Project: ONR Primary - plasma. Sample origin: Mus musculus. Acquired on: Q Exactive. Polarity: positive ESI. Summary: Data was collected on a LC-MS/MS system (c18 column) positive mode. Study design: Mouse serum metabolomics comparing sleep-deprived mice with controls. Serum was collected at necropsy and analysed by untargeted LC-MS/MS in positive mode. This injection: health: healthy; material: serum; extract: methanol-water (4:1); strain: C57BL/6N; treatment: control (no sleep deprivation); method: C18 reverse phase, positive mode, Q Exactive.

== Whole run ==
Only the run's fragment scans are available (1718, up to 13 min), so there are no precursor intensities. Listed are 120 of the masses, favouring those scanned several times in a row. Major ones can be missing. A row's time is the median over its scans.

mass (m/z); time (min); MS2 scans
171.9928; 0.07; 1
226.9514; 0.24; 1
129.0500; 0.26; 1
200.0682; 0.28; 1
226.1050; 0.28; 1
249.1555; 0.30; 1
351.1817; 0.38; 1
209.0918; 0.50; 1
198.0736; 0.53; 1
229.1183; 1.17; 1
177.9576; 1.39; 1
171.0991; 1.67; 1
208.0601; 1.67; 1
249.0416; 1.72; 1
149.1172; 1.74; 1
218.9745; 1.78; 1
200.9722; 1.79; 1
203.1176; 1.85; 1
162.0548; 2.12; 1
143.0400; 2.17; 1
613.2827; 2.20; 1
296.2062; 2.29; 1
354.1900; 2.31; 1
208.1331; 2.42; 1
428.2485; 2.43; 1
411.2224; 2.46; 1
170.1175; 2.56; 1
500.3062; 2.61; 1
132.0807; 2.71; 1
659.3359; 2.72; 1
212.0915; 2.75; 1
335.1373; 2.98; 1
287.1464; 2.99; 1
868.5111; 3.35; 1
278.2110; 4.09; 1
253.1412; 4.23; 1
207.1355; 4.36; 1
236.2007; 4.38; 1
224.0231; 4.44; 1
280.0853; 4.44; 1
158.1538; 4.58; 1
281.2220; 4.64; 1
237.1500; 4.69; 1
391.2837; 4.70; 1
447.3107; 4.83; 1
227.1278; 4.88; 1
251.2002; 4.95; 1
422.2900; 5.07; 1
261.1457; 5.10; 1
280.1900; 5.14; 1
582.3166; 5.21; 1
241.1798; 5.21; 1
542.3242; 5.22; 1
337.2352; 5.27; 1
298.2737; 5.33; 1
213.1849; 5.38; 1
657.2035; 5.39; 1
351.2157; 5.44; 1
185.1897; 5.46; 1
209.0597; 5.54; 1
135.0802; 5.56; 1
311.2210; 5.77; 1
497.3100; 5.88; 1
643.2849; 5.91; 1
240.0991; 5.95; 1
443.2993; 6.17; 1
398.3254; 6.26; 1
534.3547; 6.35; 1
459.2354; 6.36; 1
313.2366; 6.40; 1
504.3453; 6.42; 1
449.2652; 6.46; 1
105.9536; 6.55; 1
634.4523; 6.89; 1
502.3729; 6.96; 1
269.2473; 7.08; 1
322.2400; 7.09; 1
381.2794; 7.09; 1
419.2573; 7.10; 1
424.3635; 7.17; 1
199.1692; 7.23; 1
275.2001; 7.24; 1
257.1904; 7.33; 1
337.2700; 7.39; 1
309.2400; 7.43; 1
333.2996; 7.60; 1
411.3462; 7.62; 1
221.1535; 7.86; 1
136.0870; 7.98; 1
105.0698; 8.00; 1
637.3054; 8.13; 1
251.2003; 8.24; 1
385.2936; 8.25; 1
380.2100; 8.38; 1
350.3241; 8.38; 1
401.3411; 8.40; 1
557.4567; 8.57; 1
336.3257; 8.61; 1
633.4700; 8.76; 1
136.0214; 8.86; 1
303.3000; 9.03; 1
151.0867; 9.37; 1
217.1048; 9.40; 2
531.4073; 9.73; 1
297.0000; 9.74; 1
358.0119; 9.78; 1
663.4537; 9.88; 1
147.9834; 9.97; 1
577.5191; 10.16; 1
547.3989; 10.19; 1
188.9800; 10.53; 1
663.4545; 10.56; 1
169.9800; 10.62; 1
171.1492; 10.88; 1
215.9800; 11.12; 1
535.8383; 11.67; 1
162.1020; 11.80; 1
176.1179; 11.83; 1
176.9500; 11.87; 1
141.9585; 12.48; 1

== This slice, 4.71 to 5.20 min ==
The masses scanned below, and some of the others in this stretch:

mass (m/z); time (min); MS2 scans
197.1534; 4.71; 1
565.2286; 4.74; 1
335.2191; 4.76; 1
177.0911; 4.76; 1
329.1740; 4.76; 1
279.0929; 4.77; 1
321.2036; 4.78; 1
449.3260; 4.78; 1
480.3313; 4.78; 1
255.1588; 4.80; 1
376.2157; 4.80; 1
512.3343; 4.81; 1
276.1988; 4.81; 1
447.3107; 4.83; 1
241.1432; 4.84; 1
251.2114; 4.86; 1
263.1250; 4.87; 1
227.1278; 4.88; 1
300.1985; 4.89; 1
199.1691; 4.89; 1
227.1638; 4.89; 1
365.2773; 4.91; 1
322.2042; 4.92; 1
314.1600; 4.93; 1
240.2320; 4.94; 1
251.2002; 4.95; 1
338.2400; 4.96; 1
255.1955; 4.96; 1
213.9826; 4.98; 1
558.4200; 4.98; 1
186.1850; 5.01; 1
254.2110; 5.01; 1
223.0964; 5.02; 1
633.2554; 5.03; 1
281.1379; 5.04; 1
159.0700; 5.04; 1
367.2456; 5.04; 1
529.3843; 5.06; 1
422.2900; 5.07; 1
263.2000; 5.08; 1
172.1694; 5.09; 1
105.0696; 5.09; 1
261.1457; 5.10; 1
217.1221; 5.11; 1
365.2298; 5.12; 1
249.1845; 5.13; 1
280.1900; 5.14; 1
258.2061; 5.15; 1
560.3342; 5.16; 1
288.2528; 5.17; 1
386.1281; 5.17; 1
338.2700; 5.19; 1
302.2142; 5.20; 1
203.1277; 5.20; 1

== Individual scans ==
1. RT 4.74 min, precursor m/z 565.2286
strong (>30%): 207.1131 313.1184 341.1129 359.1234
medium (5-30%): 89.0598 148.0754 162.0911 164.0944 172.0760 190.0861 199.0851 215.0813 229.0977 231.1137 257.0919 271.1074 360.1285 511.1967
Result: Neutral losses: 3 H2O to 511.1967. Small ions: 89.0598 C4H9O2+. Candidate ion formulas, none certain: C29H33N4O8+ 0.08.

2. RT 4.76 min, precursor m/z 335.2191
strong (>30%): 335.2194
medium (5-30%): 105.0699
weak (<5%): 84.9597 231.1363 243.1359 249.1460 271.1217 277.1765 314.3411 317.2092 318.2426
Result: C18H32NaO4+; most likely C18H32O4 as [M+Na]+. No structure assigned.
Fragment ions: 105.0699 C8H9+; 231.1363 C13H20NaO2+ (loss of C5H12O2); 249.1460 C13H22NaO3+ (loss of C5H10O); 277.1765 C15H26NaO3+ (loss of C3H6O); 317.2092 C18H30NaO3+ (loss of H2O); 335.2194 C18H32NaO4+ (precursor)

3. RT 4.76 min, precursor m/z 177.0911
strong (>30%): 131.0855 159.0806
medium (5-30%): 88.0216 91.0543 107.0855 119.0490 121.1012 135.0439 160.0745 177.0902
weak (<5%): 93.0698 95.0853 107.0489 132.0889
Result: The ion is C11H13O2+.
Fragment ions: 91.0543 C7H7+ (loss of C4H6O2); 107.0855 C8H11+ (loss of C3H2O2); 119.0490 C8H7O+ (loss of C3H6O); 121.1012 C9H13+ (loss of C2O2); 131.0855 C10H11+ (loss of CH2O2); 135.0439 C8H7O2+ (loss of C3H6); 159.0806 C11H11O+ (loss of H2O); 177.0902 C11H13O2+ (precursor)

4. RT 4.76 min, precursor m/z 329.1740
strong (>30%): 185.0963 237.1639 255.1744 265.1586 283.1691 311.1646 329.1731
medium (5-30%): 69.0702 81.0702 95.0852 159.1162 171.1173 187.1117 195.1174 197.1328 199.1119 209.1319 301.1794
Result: The ion is C20H25O4+.
Fragment ions: 69.0702 C5H9+; 81.0702 C6H9+; 95.0852 C7H11+; 159.1162 C12H15+ (loss of C8H10O4); 171.1173 C13H15+ (loss of C7H10O4); 185.0963 C13H13O+ (loss of C7H12O3); 187.1117 C13H15O+ (loss of C7H10O3); 195.1174 C15H15+ (loss of C5H10O4); 197.1328 C15H17+ (loss of C5H8O4); 199.1119 C14H15O+ (loss of C6H10O3); 209.1319 C16H17+ (loss of C4H8O4); 237.1639 C18H21+ (loss of C2H4O4); 255.1744 C18H23O+ (loss of C2H2O3); 265.1586 C19H21O+ (loss of CH2O2 + H2O); 283.1691 C19H23O2+ (loss of CH2O2); 301.1794 C19H25O3+ (loss of CO); 311.1646 C20H23O3+ (loss of H2O); 329.1731 C20H25O4+ (precursor)

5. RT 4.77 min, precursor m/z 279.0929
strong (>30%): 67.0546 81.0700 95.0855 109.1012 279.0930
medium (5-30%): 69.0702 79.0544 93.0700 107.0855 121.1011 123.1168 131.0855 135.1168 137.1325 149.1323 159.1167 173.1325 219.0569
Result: The ion is C18H16OP+.

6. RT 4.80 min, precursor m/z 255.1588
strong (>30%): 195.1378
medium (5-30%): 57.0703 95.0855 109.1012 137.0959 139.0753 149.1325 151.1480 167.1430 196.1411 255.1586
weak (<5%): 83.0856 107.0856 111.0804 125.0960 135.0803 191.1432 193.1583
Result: The ion is C14H23O4+.
Fragment ions: 57.0703 C4H9+ (loss of C10H14O4); 95.0855 C7H11+ (loss of C7H12O4); 109.1012 C8H13+ (loss of C6H10O4); 125.0960 C8H13O+ (loss of C6H10O3); 135.0803 C9H11O+ (loss of C5H12O3); 137.0959 C9H13O+ (loss of C5H10O3); 139.0753 C8H11O2+ (loss of C6H12O2); 149.1325 C11H17+ (loss of C3H6O4); 151.1480 C11H19+ (loss of C3H4O4); 167.1430 C11H19O+ (loss of C3H4O3); 191.1432 C13H19O+ (loss of CH2O2 + H2O); 195.1378 C12H19O2+ (loss of C2H4O2); 255.1586 C14H23O4+ (precursor)

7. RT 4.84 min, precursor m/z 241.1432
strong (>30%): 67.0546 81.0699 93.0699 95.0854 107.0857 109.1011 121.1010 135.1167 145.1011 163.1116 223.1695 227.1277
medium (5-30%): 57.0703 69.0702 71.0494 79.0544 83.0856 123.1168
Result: C13H21O4+; most likely C13H20O4 as [M+H]+. No structure assigned.
Fragment ions: 57.0703 C4H9+ (loss of C9H12O4); 67.0546 C5H7+ (loss of C8H14O4); 69.0702 C5H9+ (loss of C8H12O4); 71.0494 C4H7O+ (loss of C9H14O3); 79.0544 C6H7+ (loss of C7H14O4); 81.0699 C6H9+ (loss of C7H12O4); 83.0856 C6H11+ (loss of C7H10O4); 93.0699 C7H9+ (loss of C6H12O4); 95.0854 C7H11+ (loss of C6H10O4); 107.0857 C8H11+ (loss of C5H10O4); 109.1011 C8H13+ (loss of C5H8O4); 121.1010 C9H13+ (loss of C4H8O4); 123.1168 C9H15+ (loss of C4H6O4); 135.1167 C10H15+ (loss of C3H6O4); 145.1011 C11H13+; 163.1116 C11H15O+ (loss of C2H6O3); 227.1277 C12H19O4+ (loss of CH2)

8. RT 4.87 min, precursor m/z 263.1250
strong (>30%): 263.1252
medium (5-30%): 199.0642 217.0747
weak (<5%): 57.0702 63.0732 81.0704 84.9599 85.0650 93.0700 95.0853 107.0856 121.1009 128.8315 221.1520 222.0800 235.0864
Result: Comes out with scan 7, and the two masses fit one molecule, C13H20O4, as [M+H]+ there and [M+Na]+ here. That would make the ion C13H20NaO4+.

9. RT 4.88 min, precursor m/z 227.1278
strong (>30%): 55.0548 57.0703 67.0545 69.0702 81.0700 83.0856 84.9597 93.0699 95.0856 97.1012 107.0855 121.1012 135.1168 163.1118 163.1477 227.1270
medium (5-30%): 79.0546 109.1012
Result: C12H19O4+; most likely C12H18O4 as [M+H]+. No structure assigned.
Fragment ions: 55.0548 C4H7+ (loss of C8H12O4); 57.0703 C4H9+ (loss of C8H10O4); 67.0545 C5H7+ (loss of C7H12O4); 69.0702 C5H9+ (loss of C7H10O4); 79.0546 C6H7+ (loss of C6H12O4); 81.0700 C6H9+ (loss of C6H10O4); 83.0856 C6H11+ (loss of C6H8O4); 93.0699 C7H9+ (loss of C5H10O4); 95.0856 C7H11+ (loss of C5H8O4); 97.1012 C7H13+ (loss of C5H6O4); 107.0855 C8H11+ (loss of C4H8O4); 109.1012 C8H13+ (loss of C4H6O4); 121.1012 C9H13+ (loss of C3H6O4); 135.1168 C10H15+ (loss of C2H4O4); 163.1118 C11H15O+ (loss of CH2O2 + H2O); 227.1270 C12H19O4+ (precursor)

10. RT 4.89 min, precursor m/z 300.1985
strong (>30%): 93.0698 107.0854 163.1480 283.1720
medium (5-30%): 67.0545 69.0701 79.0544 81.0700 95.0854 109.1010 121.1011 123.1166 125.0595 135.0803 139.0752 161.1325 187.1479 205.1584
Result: The ion is C16H30NO2S+.
Fragment ions: 67.0545 C5H7+; 69.0701 C5H9+; 79.0544 C6H7+; 81.0700 C6H9+; 93.0698 C7H9+; 95.0854 C7H11+; 107.0854 C8H11+ (loss of C8H19NO2S); 109.1010 C8H13+ (loss of C8H17NO2S); 121.1011 C9H13+ (loss of C7H17NO2S); 123.1166 C9H15+ (loss of C7H15NO2S); 125.0595 C7H9O2+ (loss of C9H21NS); 135.0803 C9H11O+; 139.0752 C8H11O2+ (loss of C8H19NS); 161.1325 C12H17+; 163.1480 C12H19+ (loss of C4H11NO2S); 187.1479 C14H19+; 205.1584 C14H21O+; 283.1720 C16H27O2S+ (loss of NH3)

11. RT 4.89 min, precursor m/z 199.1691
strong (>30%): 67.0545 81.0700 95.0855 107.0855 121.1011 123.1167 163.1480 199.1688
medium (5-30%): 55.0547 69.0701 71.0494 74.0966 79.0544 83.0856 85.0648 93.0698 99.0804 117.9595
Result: The ion is C12H23O2+.
Fragment ions: 55.0547 C4H7+ (loss of C8H16O2); 67.0545 C5H7+ (loss of C7H16O2); 69.0701 C5H9+ (loss of C7H14O2); 71.0494 C4H7O+ (loss of C8H16O); 79.0544 C6H7+; 81.0700 C6H9+ (loss of C6H14O2); 83.0856 C6H11+ (loss of C6H12O2); 85.0648 C5H9O+ (loss of C7H14O); 93.0698 C7H9+; 95.0855 C7H11+ (loss of C5H12O2); 99.0804 C6H11O+ (loss of C6H12O); 107.0855 C8H11+; 121.1011 C9H13+; 123.1167 C9H15+ (loss of C3H8O2); 163.1480 C12H19+ (loss of 2 H2O); 199.1688 C12H23O2+ (precursor)

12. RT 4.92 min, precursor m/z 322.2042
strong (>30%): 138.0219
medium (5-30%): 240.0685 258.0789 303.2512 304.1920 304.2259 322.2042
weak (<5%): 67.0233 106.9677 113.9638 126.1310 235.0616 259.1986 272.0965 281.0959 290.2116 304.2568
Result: Candidate ion formulas, none certain: C15H32NO4S+ 0.10.

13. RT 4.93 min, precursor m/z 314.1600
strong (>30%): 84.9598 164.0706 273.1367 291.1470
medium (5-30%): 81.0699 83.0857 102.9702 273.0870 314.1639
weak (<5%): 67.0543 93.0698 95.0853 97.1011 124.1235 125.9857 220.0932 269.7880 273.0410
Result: Small ions: 83.0857 C6H11+, 81.0699 C6H9+.

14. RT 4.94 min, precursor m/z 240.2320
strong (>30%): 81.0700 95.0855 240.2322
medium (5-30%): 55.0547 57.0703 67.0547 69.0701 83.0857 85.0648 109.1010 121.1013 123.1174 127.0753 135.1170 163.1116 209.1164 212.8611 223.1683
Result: The ion is C15H30NO+.
Fragment ions: 55.0547 C4H7+ (loss of C11H23NO); 57.0703 C4H9+ (loss of C11H21NO); 67.0547 C5H7+ (loss of C10H23NO); 69.0701 C5H9+ (loss of C10H21NO); 81.0700 C6H9+ (loss of C9H21NO); 83.0857 C6H11+ (loss of C9H19NO); 85.0648 C5H9O+ (loss of C10H21N); 95.0855 C7H11+ (loss of C8H19NO); 109.1010 C8H13+ (loss of C7H17NO); 121.1013 C9H13+; 123.1174 C9H15+ (loss of C6H15NO); 240.2322 C15H30NO+ (precursor)
Structure candidates for C15H26O [M+NH4]+, most likely first: 11% nerolidol, C=CC(C)(O)CCC=C(C)CCC=C(C)C; 89% other

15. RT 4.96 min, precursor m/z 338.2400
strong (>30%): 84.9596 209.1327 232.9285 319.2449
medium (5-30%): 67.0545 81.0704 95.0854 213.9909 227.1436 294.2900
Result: Small ions: 95.0854 C7H11+, 81.0704 C6H9+, 67.0545 C5H7+.

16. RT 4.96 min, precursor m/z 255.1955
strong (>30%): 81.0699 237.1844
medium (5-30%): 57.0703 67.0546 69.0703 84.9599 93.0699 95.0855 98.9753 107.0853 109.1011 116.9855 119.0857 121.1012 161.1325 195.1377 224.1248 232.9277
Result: The ion is C15H27O3+.
Fragment ions: 57.0703 C4H9+ (loss of C11H18O3); 67.0546 C5H7+ (loss of C10H20O3); 69.0703 C5H9+ (loss of C10H18O3); 81.0699 C6H9+ (loss of C9H18O3); 93.0699 C7H9+ (loss of C8H18O3); 95.0855 C7H11+ (loss of C8H16O3); 107.0853 C8H11+ (loss of C7H16O3); 109.1011 C8H13+ (loss of C7H14O3); 119.0857 C9H11+; 121.1012 C9H13+ (loss of C6H14O3); 161.1325 C12H17+; 195.1377 C12H19O2+ (loss of C3H8O); 237.1844 C15H25O2+ (loss of H2O)

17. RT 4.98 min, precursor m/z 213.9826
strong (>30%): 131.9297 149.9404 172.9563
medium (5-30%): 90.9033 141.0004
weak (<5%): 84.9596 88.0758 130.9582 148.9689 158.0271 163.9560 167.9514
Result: Likely inorganic or metal-containing ion.

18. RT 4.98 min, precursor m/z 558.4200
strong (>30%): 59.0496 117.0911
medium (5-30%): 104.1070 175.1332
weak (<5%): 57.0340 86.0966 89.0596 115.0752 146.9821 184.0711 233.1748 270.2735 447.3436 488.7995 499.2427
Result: The ion is C27H60NO10+. Likely class: Organooxygen compounds.
Fragment ions: 57.0340 C3H5O+; 59.0496 C3H7O+; 117.0911 C6H13O2+; 175.1332 C9H19O3+; 233.1748 C12H25O4+

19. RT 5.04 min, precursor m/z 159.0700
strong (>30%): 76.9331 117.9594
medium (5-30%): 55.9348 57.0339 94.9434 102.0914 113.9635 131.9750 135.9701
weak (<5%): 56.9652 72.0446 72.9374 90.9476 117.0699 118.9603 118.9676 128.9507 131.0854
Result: Likely inorganic or metal-containing ion.

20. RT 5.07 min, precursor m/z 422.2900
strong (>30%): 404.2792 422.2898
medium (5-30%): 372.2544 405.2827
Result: C24H40NO5+; most likely C24H39NO5 as [M+H]+. No structure assigned. Likely class: Prenol lipids.
Fragment ions: 372.2544 C23H34NO3+; 404.2792 C24H38NO4+ (loss of H2O); 422.2898 C24H40NO5+ (precursor)

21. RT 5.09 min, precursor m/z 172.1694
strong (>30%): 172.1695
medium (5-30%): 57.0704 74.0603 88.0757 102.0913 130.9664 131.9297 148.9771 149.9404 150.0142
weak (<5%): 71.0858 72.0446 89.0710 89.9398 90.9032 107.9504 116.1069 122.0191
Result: C10H22NO+; most likely C10H21NO as [M+H]+. No structure assigned.
Fragment ions: 57.0704 C4H9+ (loss of C6H13NO); 71.0858 C5H11+ (loss of C5H11NO); 72.0446 C3H6NO+ (loss of C7H16); 74.0603 C3H8NO+ (loss of C7H14); 88.0757 C4H10NO+ (loss of C6H12); 102.0913 C5H12NO+ (loss of C5H10); 116.1069 C6H14NO+ (loss of C4H8); 172.1695 C10H22NO+ (precursor)
Structure candidates for C10H21NO [M+H]+, most likely first: 48% Decanamide, CCCCCCCCCC(N)=O; 52% other

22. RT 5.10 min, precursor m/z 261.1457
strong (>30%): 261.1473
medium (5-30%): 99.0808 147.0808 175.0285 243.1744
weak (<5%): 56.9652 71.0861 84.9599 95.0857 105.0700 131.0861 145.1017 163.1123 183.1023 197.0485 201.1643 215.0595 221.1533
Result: Ion formula probably C14H22NaO3+. This ion alone may not settle the call.
Fragment ions: 71.0861 C5H11+ (loss of C9H11NaO3); 95.0857 C7H11+ (loss of C7H11NaO3); 99.0808 C6H11O+ (loss of C8H11NaO2); 105.0700 C8H9+ (loss of C6H13NaO3); 131.0861 C10H11+; 145.1017 C11H13+; 147.0808 C10H11O+; 163.1123 C11H15O+ (loss of C3H7NaO2); 183.1023 C10H15O3+ (loss of C4H7Na); 221.1533 C14H21O2+ (loss of HNaO); 261.1473 C14H22NaO3+ (precursor)

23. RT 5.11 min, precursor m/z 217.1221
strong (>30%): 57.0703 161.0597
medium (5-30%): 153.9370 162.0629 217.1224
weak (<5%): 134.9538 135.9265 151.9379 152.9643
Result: The ion is C14H17O2+.
Fragment ions: 57.0703 C4H9+ (loss of C10H8O2); 161.0597 C10H9O2+ (loss of C4H8); 217.1224 C14H17O2+ (precursor)

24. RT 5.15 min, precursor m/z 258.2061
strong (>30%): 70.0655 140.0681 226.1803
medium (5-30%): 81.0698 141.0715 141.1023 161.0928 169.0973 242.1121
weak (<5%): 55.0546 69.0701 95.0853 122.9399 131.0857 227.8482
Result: The ion is C14H28NO3+.
Fragment ions: 70.0655 C4H8N+ (loss of C10H20O3); 81.0698 C6H9+ (loss of C8H19NO3); 95.0853 C7H11+ (loss of C7H17NO3); 226.1803 C13H24NO2+ (loss of CH4O)

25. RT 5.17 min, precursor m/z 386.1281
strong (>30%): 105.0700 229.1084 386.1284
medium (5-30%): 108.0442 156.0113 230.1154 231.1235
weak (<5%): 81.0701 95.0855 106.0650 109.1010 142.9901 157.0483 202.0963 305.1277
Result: C18H20N5O3S+; most likely C18H19N5O3S as [M+H]+. No structure assigned.
Fragment ions: 105.0700 C8H9+; 108.0442 C6H6NO+; 156.0113 C6H6NO2S+; 229.1084 C12H13N4O+ (loss of C6H7NO2S); 230.1154 C12H14N4O+•; 231.1235 C12H15N4O+ (loss of C6H5NO2S); 386.1284 C18H20N5O3S+ (precursor)

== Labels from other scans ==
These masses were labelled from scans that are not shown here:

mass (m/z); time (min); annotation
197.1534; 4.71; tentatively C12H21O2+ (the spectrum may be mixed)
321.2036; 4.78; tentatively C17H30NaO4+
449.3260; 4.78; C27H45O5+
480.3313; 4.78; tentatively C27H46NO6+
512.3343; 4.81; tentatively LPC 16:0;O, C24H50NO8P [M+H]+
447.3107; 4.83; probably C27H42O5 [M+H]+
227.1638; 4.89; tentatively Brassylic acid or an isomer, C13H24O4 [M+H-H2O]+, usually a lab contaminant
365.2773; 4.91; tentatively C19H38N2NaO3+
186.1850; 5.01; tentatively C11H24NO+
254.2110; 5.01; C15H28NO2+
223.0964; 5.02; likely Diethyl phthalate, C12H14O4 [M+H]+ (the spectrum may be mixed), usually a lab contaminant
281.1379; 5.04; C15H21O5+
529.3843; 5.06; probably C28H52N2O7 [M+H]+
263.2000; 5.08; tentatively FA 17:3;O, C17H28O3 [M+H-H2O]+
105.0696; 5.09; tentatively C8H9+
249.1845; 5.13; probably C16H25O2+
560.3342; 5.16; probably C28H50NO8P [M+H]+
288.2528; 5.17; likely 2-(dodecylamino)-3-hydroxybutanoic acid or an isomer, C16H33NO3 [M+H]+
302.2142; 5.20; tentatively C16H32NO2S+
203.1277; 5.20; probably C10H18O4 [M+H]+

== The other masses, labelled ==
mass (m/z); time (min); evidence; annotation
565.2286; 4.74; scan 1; unlabelled
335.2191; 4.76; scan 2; probably C18H32O4 [M+Na]+
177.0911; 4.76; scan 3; C11H13O2+
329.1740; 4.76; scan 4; C20H25O4+
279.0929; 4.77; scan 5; probably C18H16OP+
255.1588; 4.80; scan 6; C14H23O4+
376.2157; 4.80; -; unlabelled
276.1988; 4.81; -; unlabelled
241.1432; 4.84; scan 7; probably C13H20O4 [M+H]+
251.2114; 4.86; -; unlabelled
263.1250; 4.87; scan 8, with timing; probably [M+Na]+ of the molecule that gives 241.1432 (C13H20O4)
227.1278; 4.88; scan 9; probably C12H18O4 [M+H]+
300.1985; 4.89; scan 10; C16H30NO2S+
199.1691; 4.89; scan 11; C12H23O2+
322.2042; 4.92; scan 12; unlabelled
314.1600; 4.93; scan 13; unlabelled
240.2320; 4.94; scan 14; C15H30NO+
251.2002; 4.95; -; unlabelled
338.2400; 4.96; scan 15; unlabelled
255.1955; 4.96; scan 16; C15H27O3+
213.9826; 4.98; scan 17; probably an inorganic or metal-containing ion
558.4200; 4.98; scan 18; C27H60NO10+
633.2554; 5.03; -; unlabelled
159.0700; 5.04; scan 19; probably an inorganic or metal-containing ion
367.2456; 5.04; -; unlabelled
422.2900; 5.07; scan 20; probably C24H39NO5 [M+H]+
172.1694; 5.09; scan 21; probably C10H21NO [M+H]+
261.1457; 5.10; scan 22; tentatively C14H22NaO3+
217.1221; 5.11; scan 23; C14H17O2+
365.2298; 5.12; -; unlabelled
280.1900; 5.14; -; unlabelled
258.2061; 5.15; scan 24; C14H28NO3+
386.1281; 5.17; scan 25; probably C18H19N5O3S [M+H]+
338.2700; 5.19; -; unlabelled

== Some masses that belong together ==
- At 4.84 min, 2 masses probably come from one molecule, C13H20O4: 241.1432 [M+H]+ and 263.1250 [M+Na]+.